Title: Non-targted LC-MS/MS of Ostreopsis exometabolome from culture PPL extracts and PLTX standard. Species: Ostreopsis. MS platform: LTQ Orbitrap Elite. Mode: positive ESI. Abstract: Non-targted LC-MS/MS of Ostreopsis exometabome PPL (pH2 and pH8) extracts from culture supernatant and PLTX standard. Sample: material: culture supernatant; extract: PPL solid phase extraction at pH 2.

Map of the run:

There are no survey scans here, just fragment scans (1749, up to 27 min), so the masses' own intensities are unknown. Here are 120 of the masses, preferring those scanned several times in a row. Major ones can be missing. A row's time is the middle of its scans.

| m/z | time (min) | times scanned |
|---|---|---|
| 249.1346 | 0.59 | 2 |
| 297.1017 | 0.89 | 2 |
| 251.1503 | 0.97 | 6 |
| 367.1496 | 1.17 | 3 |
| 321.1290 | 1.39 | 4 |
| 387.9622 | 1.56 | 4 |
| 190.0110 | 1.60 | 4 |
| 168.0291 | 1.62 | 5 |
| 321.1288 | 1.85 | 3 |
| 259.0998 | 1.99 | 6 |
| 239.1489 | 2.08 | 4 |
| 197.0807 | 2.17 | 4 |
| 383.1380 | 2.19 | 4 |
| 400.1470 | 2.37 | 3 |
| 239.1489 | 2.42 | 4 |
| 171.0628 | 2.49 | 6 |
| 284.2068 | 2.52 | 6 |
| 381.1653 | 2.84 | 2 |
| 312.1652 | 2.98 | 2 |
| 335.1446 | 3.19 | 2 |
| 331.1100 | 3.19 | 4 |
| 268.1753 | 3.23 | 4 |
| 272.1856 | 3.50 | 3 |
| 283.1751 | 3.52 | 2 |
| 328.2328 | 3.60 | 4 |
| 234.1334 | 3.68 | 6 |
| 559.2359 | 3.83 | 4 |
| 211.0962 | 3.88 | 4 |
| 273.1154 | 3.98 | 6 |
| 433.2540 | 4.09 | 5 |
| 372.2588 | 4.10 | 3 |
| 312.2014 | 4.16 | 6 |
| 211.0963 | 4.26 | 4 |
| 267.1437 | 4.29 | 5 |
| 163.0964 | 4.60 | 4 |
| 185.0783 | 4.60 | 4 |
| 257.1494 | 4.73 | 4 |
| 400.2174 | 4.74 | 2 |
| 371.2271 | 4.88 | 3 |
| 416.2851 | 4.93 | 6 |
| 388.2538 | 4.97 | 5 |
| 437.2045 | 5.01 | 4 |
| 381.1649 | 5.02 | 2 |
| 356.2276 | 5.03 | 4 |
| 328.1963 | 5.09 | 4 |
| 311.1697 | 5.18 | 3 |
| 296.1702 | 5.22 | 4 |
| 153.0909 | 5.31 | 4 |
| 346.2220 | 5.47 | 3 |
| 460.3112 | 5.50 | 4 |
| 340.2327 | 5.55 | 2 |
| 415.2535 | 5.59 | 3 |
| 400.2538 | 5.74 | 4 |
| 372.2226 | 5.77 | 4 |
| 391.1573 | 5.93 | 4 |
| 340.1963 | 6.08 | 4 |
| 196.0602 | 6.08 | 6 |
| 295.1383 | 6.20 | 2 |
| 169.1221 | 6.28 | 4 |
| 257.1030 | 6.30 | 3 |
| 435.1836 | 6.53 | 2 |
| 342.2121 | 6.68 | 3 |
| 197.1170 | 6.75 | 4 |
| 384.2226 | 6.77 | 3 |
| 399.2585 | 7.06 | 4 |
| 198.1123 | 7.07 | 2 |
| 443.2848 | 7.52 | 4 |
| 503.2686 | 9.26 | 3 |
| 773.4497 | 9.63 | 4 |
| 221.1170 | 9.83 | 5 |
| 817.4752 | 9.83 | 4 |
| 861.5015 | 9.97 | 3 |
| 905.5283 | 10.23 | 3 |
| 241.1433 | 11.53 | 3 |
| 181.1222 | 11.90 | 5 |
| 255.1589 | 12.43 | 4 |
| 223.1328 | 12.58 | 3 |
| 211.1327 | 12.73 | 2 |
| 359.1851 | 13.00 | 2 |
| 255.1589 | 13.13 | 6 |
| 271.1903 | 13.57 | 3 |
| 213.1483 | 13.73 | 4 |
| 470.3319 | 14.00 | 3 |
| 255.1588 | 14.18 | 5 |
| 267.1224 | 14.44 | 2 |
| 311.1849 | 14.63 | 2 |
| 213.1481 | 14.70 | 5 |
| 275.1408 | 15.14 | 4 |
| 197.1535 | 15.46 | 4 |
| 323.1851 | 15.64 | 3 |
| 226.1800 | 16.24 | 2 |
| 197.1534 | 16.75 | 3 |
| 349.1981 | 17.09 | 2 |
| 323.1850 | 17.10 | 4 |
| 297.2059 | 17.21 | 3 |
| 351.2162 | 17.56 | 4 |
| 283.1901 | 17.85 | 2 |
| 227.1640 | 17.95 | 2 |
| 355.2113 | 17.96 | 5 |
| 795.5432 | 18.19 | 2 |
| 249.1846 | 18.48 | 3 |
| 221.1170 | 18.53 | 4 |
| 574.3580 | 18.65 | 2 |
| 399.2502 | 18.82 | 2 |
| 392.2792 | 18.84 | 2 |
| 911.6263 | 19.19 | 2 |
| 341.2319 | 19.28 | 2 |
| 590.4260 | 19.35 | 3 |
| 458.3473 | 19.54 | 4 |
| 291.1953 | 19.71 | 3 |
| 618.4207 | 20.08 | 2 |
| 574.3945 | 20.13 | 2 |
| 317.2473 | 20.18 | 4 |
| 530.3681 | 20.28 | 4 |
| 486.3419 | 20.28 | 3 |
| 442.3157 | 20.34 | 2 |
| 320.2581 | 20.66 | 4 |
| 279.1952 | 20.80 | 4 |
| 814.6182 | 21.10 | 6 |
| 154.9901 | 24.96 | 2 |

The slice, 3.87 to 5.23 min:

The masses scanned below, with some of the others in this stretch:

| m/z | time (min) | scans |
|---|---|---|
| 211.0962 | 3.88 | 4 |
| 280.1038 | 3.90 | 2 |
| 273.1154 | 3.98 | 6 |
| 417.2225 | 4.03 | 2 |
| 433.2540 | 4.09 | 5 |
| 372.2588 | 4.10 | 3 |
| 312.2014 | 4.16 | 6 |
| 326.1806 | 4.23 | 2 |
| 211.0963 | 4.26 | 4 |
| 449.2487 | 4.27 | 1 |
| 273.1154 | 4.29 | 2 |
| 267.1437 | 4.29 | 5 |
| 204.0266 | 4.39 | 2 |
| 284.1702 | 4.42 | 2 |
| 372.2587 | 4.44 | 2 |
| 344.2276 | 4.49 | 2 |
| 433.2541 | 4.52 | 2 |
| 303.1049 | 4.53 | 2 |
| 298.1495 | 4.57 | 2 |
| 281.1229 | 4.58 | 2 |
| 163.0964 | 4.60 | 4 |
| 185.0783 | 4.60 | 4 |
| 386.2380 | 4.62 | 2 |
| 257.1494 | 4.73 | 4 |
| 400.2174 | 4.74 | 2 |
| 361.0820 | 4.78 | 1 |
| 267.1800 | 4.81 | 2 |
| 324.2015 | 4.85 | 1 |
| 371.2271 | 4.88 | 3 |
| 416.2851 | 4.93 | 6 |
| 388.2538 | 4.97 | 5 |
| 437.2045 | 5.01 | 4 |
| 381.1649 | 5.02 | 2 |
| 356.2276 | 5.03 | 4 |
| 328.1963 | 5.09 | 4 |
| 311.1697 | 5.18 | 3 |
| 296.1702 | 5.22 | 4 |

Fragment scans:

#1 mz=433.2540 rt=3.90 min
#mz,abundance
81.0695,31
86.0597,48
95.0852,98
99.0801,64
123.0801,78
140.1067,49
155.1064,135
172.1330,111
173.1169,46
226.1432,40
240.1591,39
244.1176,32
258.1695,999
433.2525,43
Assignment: Ion C20H37N2O8+; neutral C20H36N2O8, RDBE 4; structure open.
Peak assignments:
  86.0597 C4H8NO+
  95.0852 C7H11+
  99.0801 C6H11O+
  123.0801 C8H11O+
  140.1067 C8H14NO+
  155.1064 C9H15O2+
  172.1330 C9H18NO2+
  173.1169 C9H17O3+
  226.1432 C12H20NO3+
  258.1695 C13H24NO4+
  433.2525 precursor

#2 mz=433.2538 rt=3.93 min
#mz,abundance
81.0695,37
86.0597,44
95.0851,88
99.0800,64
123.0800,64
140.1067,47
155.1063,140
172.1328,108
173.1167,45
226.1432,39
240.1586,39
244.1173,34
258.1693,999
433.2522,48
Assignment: Best formula C20H36N2O8 as [M+H]+; not identified further.
Peak assignments:
  86.0597 C4H8NO+
  95.0851 C7H11+
  99.0800 C6H11O+
  123.0800 C8H11O+
  140.1067 C8H14NO+
  155.1063 C9H15O2+
  172.1328 C9H18NO2+
  173.1167 C9H17O3+
  258.1693 C13H24NO4+
  433.2522 precursor

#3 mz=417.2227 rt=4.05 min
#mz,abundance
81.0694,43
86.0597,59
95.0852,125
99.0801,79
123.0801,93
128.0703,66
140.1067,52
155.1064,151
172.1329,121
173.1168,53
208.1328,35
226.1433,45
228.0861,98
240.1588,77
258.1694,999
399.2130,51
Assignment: Ion formula probably C19H33N2O8+.
Peak assignments:
  81.0694 C6H9+
  86.0597 C4H8NO+
  95.0852 C7H11+
  99.0801 C6H11O+
  123.0801 C8H11O+
  128.0703 C6H10NO2+
  140.1067 C8H14NO+
  155.1064 C9H15O2+
  172.1329 C9H18NO2+
  173.1168 C9H17O3+
  226.1433 C12H20NO3+
  228.0861 C10H14NO5+
  240.1588 C13H22NO3+
  258.1694 C13H24NO4+
  399.2130 C19H31N2O7+

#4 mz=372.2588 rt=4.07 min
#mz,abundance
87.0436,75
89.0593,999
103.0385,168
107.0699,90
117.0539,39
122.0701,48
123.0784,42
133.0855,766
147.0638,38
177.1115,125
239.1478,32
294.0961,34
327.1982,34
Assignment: Likely formula C16H34O8 ([M+NH4]+, ion C16H38NO8+).
Peak assignments:
  87.0436 C4H7O2+
  89.0593 C4H9O2+
  103.0385 C4H7O3+
  107.0699 C4H11O3+
  133.0855 C6H13O3+
  177.1115 C8H17O4+

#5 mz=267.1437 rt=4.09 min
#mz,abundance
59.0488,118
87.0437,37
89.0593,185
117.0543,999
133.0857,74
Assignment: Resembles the [M+H]+ spectrum of 2,5,8,11,14-Pentaoxahexadecan-16-ol (COCCOCCOCCOCCOCCO, m/z 253.1646); the precursor differs by +O -H2. Ion C11H23O7+, neutral C11H22O7. The scaffold is a hypothesis.
Peak assignments:
  59.0488 C3H7O+
  87.0437 C4H7O2+
  89.0593 C4H9O2+
  117.0543 C5H9O3+
  133.0857 C6H13O3+

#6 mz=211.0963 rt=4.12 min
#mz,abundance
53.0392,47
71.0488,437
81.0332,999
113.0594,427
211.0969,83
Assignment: Ion formula C11H15O4+; adduct and structure open.
Peak assignments:
  53.0392 C4H5+
  71.0488 C4H7O+
  81.0332 C5H5O+
  113.0594 C6H9O2+
  211.0969 precursor

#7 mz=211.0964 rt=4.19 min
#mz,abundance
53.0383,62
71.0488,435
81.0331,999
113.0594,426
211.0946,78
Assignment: Ion formula C11H15O4+; adduct and structure open.
Peak assignments:
  53.0383 C4H5+
  71.0488 C4H7O+
  81.0331 C5H5O+
  113.0594 C6H9O2+
  211.0946 precursor

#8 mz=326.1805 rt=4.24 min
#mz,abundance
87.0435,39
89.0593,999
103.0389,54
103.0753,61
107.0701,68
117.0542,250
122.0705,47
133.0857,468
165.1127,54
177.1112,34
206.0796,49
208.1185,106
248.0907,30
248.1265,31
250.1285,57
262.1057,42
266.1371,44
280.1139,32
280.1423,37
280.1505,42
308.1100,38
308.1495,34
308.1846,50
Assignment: Candidate ion formulas, none certain: C13H28NO8+, score 0.64. The first would be C13H24O8 as [M+NH4]+. Assuming C13H28NO8+: assigned product ions: 250.1285 C10H20NO6+, 208.1185 C8H18NO5+, 165.1127 C7H17O4+, 133.0857 C6H13O3+, 117.0542 C5H9O3+, 107.0701 C4H11O3+, 103.0753 C5H11O2+, 103.0389 C4H7O3+, 89.0593 C4H9O2+.

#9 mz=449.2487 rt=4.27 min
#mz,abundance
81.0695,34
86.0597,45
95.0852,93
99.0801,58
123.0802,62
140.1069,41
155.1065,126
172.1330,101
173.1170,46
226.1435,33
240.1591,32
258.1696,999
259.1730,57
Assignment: Candidate ion formulas, none certain: C20H37N2O9+, score 0.76. Assuming C20H37N2O9+: assigned product ions: 258.1696 C13H24NO4+, 173.1170 C9H17O3+, 172.1330 C9H18NO2+, 155.1065 C9H15O2+, 140.1069 C8H14NO+, 123.0802 C8H11O+, 99.0801 C6H11O+, 95.0852 C7H11+, 86.0597 C4H8NO+.

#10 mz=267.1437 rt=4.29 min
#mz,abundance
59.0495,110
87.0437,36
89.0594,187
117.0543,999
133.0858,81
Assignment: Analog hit: 2,5,8,11,14-Pentaoxahexadecan-16-ol | COCCOCCOCCOCCOCCO | [M+H]+ | delta +13.9793 | +O -H2. Ion C11H23O7+, neutral C11H22O7. The link is tentative.
Peak assignments:
  59.0495 C3H7O+
  87.0437 C4H7O2+
  89.0594 C4H9O2+
  117.0543 C5H9O3+
  133.0858 C6H13O3+

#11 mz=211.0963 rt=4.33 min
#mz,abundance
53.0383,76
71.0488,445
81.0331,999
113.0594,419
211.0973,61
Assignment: Ion formula C11H15O4+; adduct and structure open.
Peak assignments:
  53.0383 C4H5+
  71.0488 C4H7O+
  81.0331 C5H5O+
  113.0594 C6H9O2+
  211.0973 precursor

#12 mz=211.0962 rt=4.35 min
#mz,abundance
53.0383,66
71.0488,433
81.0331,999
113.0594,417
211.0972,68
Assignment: Ion formula C11H15O4+; adduct and structure open.
Peak assignments:
  53.0383 C4H5+
  71.0488 C4H7O+
  81.0331 C5H5O+
  113.0594 C6H9O2+
  211.0972 precursor

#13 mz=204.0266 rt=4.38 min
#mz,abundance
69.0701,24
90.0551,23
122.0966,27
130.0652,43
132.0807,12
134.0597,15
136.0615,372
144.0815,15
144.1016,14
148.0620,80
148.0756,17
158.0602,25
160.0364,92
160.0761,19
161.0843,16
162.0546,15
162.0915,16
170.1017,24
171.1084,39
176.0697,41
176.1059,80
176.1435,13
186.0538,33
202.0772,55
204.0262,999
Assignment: Neutral losses: CO2 to 160.0364. Low-mass fragments fit 136.0615 C5H6N5+, 90.0551 C3H8NO2+.

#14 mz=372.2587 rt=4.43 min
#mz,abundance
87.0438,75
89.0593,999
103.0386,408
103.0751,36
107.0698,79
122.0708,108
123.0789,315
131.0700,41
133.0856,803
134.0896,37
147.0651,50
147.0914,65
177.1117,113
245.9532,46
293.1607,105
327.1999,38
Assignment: Likely formula C16H34O8 ([M+NH4]+, ion C16H38NO8+).
Peak assignments:
  87.0438 C4H7O2+
  89.0593 C4H9O2+
  103.0386 C4H7O3+
  107.0698 C4H11O3+
  131.0700 C6H11O3+
  133.0856 C6H13O3+
  147.0651 C6H11O4+
  177.1117 C8H17O4+
Possible structures for C16H34O8 [M+NH4]+ (probability):
  CCOCCOCCOCCOCCOCCOCCOCCO: 13%
  something else: 87%

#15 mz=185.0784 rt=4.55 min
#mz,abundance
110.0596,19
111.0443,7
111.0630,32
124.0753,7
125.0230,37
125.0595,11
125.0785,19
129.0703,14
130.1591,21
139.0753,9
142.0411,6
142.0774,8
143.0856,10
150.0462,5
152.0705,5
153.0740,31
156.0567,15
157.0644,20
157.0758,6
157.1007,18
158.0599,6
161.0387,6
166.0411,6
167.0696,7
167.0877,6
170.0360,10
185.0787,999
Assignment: Ion formula C7H14NaO4+; adduct and structure open. This ion alone may not settle the call.

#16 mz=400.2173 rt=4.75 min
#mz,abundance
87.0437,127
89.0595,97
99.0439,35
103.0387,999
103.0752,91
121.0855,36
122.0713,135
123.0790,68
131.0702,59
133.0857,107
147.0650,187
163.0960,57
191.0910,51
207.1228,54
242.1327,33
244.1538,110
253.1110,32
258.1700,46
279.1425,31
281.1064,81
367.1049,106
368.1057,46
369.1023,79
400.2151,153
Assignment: Ion formula probably C16H34NO10+. The call may need more than this one scan.
Peak assignments:
  87.0437 C4H7O2+
  89.0595 C4H9O2+
  103.0387 C4H7O3+
  103.0752 C5H11O2+
  131.0702 C6H11O3+
  133.0857 C6H13O3+
  147.0650 C6H11O4+
  163.0960 C7H15O4+
  191.0910 C8H15O5+
  207.1228 C9H19O5+
  258.1700 C13H24NO4+
  400.2151 precursor

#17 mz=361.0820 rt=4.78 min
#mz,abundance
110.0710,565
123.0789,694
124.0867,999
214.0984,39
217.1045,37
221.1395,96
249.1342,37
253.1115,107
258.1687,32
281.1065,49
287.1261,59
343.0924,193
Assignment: Low-mass fragments fit 124.0867 C6H10N3+, 110.0710 C5H8N3+.

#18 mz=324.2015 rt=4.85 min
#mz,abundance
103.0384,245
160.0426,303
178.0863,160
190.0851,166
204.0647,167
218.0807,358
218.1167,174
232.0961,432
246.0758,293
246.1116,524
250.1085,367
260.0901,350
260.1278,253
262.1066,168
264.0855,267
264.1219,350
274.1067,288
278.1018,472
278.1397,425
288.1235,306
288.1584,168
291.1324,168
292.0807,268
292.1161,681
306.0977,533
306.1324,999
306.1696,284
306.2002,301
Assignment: Low-mass fragments fit 103.0384 C4H7O3+.

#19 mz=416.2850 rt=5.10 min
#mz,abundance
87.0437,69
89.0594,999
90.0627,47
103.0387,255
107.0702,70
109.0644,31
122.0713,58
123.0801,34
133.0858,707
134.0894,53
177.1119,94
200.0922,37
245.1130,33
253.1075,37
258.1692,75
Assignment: Likely formula C18H38O9 ([M+NH4]+, ion C18H42NO9+). Class: Organooxygen compounds.
Peak assignments:
  87.0437 C4H7O2+
  89.0594 C4H9O2+
  103.0387 C4H7O3+
  107.0702 C4H11O3+
  133.0858 C6H13O3+
  177.1119 C8H17O4+
Possible structures for C18H38O9 [M+NH4]+ (probability):
  3,6,9,12,15,18,21,24-octaoxahexacosan-1-ol, CCOCCOCCOCCOCCOCCOCCOCCOCCO: 41%
  something else: 59%

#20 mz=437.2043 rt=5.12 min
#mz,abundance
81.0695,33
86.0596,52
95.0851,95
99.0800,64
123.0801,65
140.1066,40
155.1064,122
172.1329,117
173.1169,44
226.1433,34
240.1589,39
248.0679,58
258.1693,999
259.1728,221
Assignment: Low-mass fragments fit 172.1329 C9H18NO2+, 155.1064 C9H15O2+, 123.0801 C8H11O+, 99.0800 C6H11O+, 95.0851 C7H11+, 86.0596 C4H8NO+.

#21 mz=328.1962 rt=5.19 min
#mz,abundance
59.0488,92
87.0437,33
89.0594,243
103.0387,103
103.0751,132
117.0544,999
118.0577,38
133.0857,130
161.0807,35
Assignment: Likely COC(=O)COCCOCCOCCOCCOCCO (C13H26O8, [M+NH4]+). Class: Carboxylic acids and derivatives.
Peak assignments:
  59.0488 C3H7O+
  89.0594 C4H9O2+
  103.0387 C4H7O3+
  103.0751 C5H11O2+
  117.0544 C5H9O3+
  133.0857 C6H13O3+
Possible structures for C13H26O8 [M+NH4]+ (probability):
  COC(=O)COCCOCCOCCOCCOCCO: 71%
  something else: 29%

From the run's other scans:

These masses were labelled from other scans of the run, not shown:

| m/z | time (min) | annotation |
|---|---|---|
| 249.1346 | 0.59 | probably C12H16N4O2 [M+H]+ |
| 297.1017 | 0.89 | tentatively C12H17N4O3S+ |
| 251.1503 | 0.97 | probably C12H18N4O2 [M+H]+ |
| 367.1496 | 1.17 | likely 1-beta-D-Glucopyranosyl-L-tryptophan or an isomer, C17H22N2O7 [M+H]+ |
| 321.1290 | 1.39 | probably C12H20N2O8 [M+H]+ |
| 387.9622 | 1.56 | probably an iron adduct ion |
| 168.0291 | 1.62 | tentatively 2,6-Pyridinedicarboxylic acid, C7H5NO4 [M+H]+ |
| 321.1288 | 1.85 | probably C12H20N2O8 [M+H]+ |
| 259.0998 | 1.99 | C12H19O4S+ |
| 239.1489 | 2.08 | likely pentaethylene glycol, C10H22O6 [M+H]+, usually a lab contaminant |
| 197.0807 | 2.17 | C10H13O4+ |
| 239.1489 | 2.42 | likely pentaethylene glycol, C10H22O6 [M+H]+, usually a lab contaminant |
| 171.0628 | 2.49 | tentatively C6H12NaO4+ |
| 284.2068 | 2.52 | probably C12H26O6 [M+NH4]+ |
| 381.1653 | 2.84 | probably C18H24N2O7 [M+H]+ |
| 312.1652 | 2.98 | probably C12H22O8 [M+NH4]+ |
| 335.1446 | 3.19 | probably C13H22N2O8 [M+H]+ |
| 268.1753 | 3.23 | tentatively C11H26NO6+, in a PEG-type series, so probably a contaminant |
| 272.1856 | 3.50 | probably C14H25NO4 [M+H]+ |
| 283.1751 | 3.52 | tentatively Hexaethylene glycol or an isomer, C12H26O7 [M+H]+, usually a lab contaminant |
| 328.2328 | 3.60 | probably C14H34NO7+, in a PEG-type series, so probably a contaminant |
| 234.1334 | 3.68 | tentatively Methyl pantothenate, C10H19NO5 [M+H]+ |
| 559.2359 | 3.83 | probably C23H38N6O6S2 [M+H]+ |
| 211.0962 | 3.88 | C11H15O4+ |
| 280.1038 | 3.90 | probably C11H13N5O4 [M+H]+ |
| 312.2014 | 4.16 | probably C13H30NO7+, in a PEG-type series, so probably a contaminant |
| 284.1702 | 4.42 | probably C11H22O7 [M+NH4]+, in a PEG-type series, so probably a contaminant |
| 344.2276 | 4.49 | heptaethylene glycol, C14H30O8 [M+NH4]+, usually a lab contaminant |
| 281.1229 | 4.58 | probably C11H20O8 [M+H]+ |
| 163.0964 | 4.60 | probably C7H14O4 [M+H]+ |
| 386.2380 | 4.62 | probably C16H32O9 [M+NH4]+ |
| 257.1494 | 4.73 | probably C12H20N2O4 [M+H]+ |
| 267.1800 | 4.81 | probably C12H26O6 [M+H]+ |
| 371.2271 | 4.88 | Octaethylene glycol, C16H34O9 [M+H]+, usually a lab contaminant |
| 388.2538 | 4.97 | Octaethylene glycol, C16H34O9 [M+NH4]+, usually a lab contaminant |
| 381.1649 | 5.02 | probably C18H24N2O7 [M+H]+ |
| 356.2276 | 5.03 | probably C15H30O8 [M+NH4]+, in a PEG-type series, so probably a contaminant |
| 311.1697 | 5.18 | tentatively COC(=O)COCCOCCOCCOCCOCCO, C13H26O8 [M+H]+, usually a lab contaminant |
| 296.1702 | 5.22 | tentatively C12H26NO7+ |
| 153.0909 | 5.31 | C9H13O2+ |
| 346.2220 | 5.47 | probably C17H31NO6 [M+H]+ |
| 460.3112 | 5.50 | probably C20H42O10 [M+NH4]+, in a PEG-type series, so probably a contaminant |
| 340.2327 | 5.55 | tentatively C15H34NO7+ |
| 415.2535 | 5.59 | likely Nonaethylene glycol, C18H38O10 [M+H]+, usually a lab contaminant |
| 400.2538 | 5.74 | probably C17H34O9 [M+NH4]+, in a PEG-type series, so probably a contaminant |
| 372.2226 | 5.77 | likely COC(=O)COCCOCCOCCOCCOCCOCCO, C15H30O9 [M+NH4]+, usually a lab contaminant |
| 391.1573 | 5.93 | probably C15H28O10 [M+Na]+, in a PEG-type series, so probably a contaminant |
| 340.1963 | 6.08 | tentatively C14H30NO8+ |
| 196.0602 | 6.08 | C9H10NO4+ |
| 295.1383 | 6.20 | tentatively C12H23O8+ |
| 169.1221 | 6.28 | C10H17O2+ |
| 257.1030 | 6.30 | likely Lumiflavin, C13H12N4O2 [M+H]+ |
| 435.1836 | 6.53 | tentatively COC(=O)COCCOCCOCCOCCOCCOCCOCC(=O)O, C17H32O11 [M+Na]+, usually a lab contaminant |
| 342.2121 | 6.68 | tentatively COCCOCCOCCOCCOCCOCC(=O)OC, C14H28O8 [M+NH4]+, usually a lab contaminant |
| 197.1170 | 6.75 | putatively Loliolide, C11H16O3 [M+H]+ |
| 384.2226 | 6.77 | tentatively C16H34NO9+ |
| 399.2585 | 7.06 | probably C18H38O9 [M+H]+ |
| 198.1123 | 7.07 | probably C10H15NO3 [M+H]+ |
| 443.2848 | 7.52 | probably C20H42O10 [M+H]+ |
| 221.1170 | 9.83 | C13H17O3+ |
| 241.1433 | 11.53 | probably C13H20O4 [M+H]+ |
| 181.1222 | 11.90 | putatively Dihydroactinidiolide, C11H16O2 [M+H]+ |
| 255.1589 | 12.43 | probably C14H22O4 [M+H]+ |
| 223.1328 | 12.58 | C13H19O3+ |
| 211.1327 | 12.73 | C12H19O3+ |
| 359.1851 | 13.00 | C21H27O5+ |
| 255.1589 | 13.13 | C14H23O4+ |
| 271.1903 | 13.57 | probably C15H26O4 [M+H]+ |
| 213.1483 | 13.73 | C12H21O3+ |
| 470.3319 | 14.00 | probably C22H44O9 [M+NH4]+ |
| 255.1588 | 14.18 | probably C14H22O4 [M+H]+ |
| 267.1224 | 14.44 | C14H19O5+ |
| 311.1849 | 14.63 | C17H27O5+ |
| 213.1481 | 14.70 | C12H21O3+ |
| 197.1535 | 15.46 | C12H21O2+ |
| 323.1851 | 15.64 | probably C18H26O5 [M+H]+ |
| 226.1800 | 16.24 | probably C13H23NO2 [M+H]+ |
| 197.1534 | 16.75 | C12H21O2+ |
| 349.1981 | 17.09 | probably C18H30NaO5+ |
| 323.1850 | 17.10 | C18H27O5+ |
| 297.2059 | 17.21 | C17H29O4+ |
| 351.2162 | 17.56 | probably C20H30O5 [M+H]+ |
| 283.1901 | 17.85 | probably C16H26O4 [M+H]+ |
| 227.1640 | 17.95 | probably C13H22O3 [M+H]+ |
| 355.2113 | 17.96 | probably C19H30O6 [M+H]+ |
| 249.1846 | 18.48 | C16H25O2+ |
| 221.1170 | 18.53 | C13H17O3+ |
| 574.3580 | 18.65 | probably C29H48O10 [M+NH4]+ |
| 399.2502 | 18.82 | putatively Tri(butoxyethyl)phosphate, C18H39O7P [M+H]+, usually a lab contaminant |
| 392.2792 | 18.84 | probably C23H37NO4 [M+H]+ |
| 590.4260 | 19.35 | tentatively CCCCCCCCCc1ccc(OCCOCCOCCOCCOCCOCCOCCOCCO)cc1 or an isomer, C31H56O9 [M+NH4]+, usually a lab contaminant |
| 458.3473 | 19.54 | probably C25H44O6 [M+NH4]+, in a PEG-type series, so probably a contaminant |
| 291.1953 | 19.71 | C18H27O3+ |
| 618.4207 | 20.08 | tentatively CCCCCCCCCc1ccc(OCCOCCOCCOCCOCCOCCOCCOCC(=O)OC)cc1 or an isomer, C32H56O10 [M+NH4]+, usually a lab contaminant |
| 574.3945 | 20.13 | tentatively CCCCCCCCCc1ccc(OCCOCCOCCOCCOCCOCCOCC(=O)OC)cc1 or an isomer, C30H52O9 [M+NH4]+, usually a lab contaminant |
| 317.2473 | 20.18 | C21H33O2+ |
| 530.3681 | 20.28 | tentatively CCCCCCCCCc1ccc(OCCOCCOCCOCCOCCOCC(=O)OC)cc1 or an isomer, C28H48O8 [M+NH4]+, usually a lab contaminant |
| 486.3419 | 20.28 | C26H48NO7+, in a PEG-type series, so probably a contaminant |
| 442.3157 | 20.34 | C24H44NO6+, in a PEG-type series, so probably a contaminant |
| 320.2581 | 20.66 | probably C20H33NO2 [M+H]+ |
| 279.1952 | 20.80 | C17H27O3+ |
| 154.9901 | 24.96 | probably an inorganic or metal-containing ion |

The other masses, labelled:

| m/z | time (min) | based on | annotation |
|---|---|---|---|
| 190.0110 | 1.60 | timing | probably [M+Na]+ of the molecule that gives 168.0291 (tentatively 2,6-Pyridinedicarboxylic acid) |
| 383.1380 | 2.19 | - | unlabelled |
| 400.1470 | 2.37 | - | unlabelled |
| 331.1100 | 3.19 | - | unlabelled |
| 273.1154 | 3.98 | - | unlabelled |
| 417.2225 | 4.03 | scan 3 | tentatively C19H33N2O8+ |
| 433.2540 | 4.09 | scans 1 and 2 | probably C20H36N2O8 [M+H]+ |
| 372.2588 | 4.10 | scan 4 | probably C16H34O8 [M+NH4]+, in a PEG-type series, so probably a contaminant |
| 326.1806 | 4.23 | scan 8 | unlabelled |
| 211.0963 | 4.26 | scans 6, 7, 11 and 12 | C11H15O4+ |
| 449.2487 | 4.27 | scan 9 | unlabelled |
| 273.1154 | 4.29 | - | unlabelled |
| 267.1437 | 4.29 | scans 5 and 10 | probably C11H22O7 [M+H]+ |
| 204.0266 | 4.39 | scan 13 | unlabelled |
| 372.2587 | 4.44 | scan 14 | probably C16H34O8 [M+NH4]+, in a PEG-type series, so probably a contaminant |
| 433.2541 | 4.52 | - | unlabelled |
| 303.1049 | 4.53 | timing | probably [M+Na]+ of the molecule that gives 281.1229 (C11H20O8) |
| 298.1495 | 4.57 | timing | probably [M+NH4]+ of the molecule that gives 281.1229 (C11H20O8) |
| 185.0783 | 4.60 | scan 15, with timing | probably [M+Na]+ of the molecule that gives 163.0964 (C7H14O4) |
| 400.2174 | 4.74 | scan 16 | tentatively C16H34NO10+ |
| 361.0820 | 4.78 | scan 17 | unlabelled |
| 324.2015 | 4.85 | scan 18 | unlabelled |
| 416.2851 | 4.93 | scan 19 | probably C18H38O9 [M+NH4]+, in a PEG-type series, so probably a contaminant |
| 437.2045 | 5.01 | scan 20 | unlabelled |
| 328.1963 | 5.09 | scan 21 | likely COC(=O)COCCOCCOCCOCCOCCO, C13H26O8 [M+NH4]+, usually a lab contaminant |
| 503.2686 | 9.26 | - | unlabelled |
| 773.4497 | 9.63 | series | probably a PEG-type polymer or detergent, one of a series with steps of C2H4O |
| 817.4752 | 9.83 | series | probably a PEG-type polymer or detergent, one of a series with steps of C2H4O |
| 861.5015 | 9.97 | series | probably a PEG-type polymer or detergent, one of a series with steps of C2H4O |
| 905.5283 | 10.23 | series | probably a PEG-type polymer or detergent, one of a series with steps of C2H4O |
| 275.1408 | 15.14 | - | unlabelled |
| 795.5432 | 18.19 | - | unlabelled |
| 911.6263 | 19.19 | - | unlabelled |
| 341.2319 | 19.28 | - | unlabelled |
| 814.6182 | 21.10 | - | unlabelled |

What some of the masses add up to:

- At 1.62 min, 2 masses probably come from one molecule, tentatively 2,6-Pyridinedicarboxylic acid (C7H5NO4): 168.0291 [M+H]+ and 190.0110 [M+Na]+.
- At 4.58 min, 3 masses probably come from one molecule, C11H20O8: 281.1229 [M+H]+, 303.1049 [M+Na]+ and 298.1495 [M+NH4]+.
- At 4.60 min, 2 masses probably come from one molecule, C7H14O4: 163.0964 [M+H]+ and 185.0783 [M+Na]+.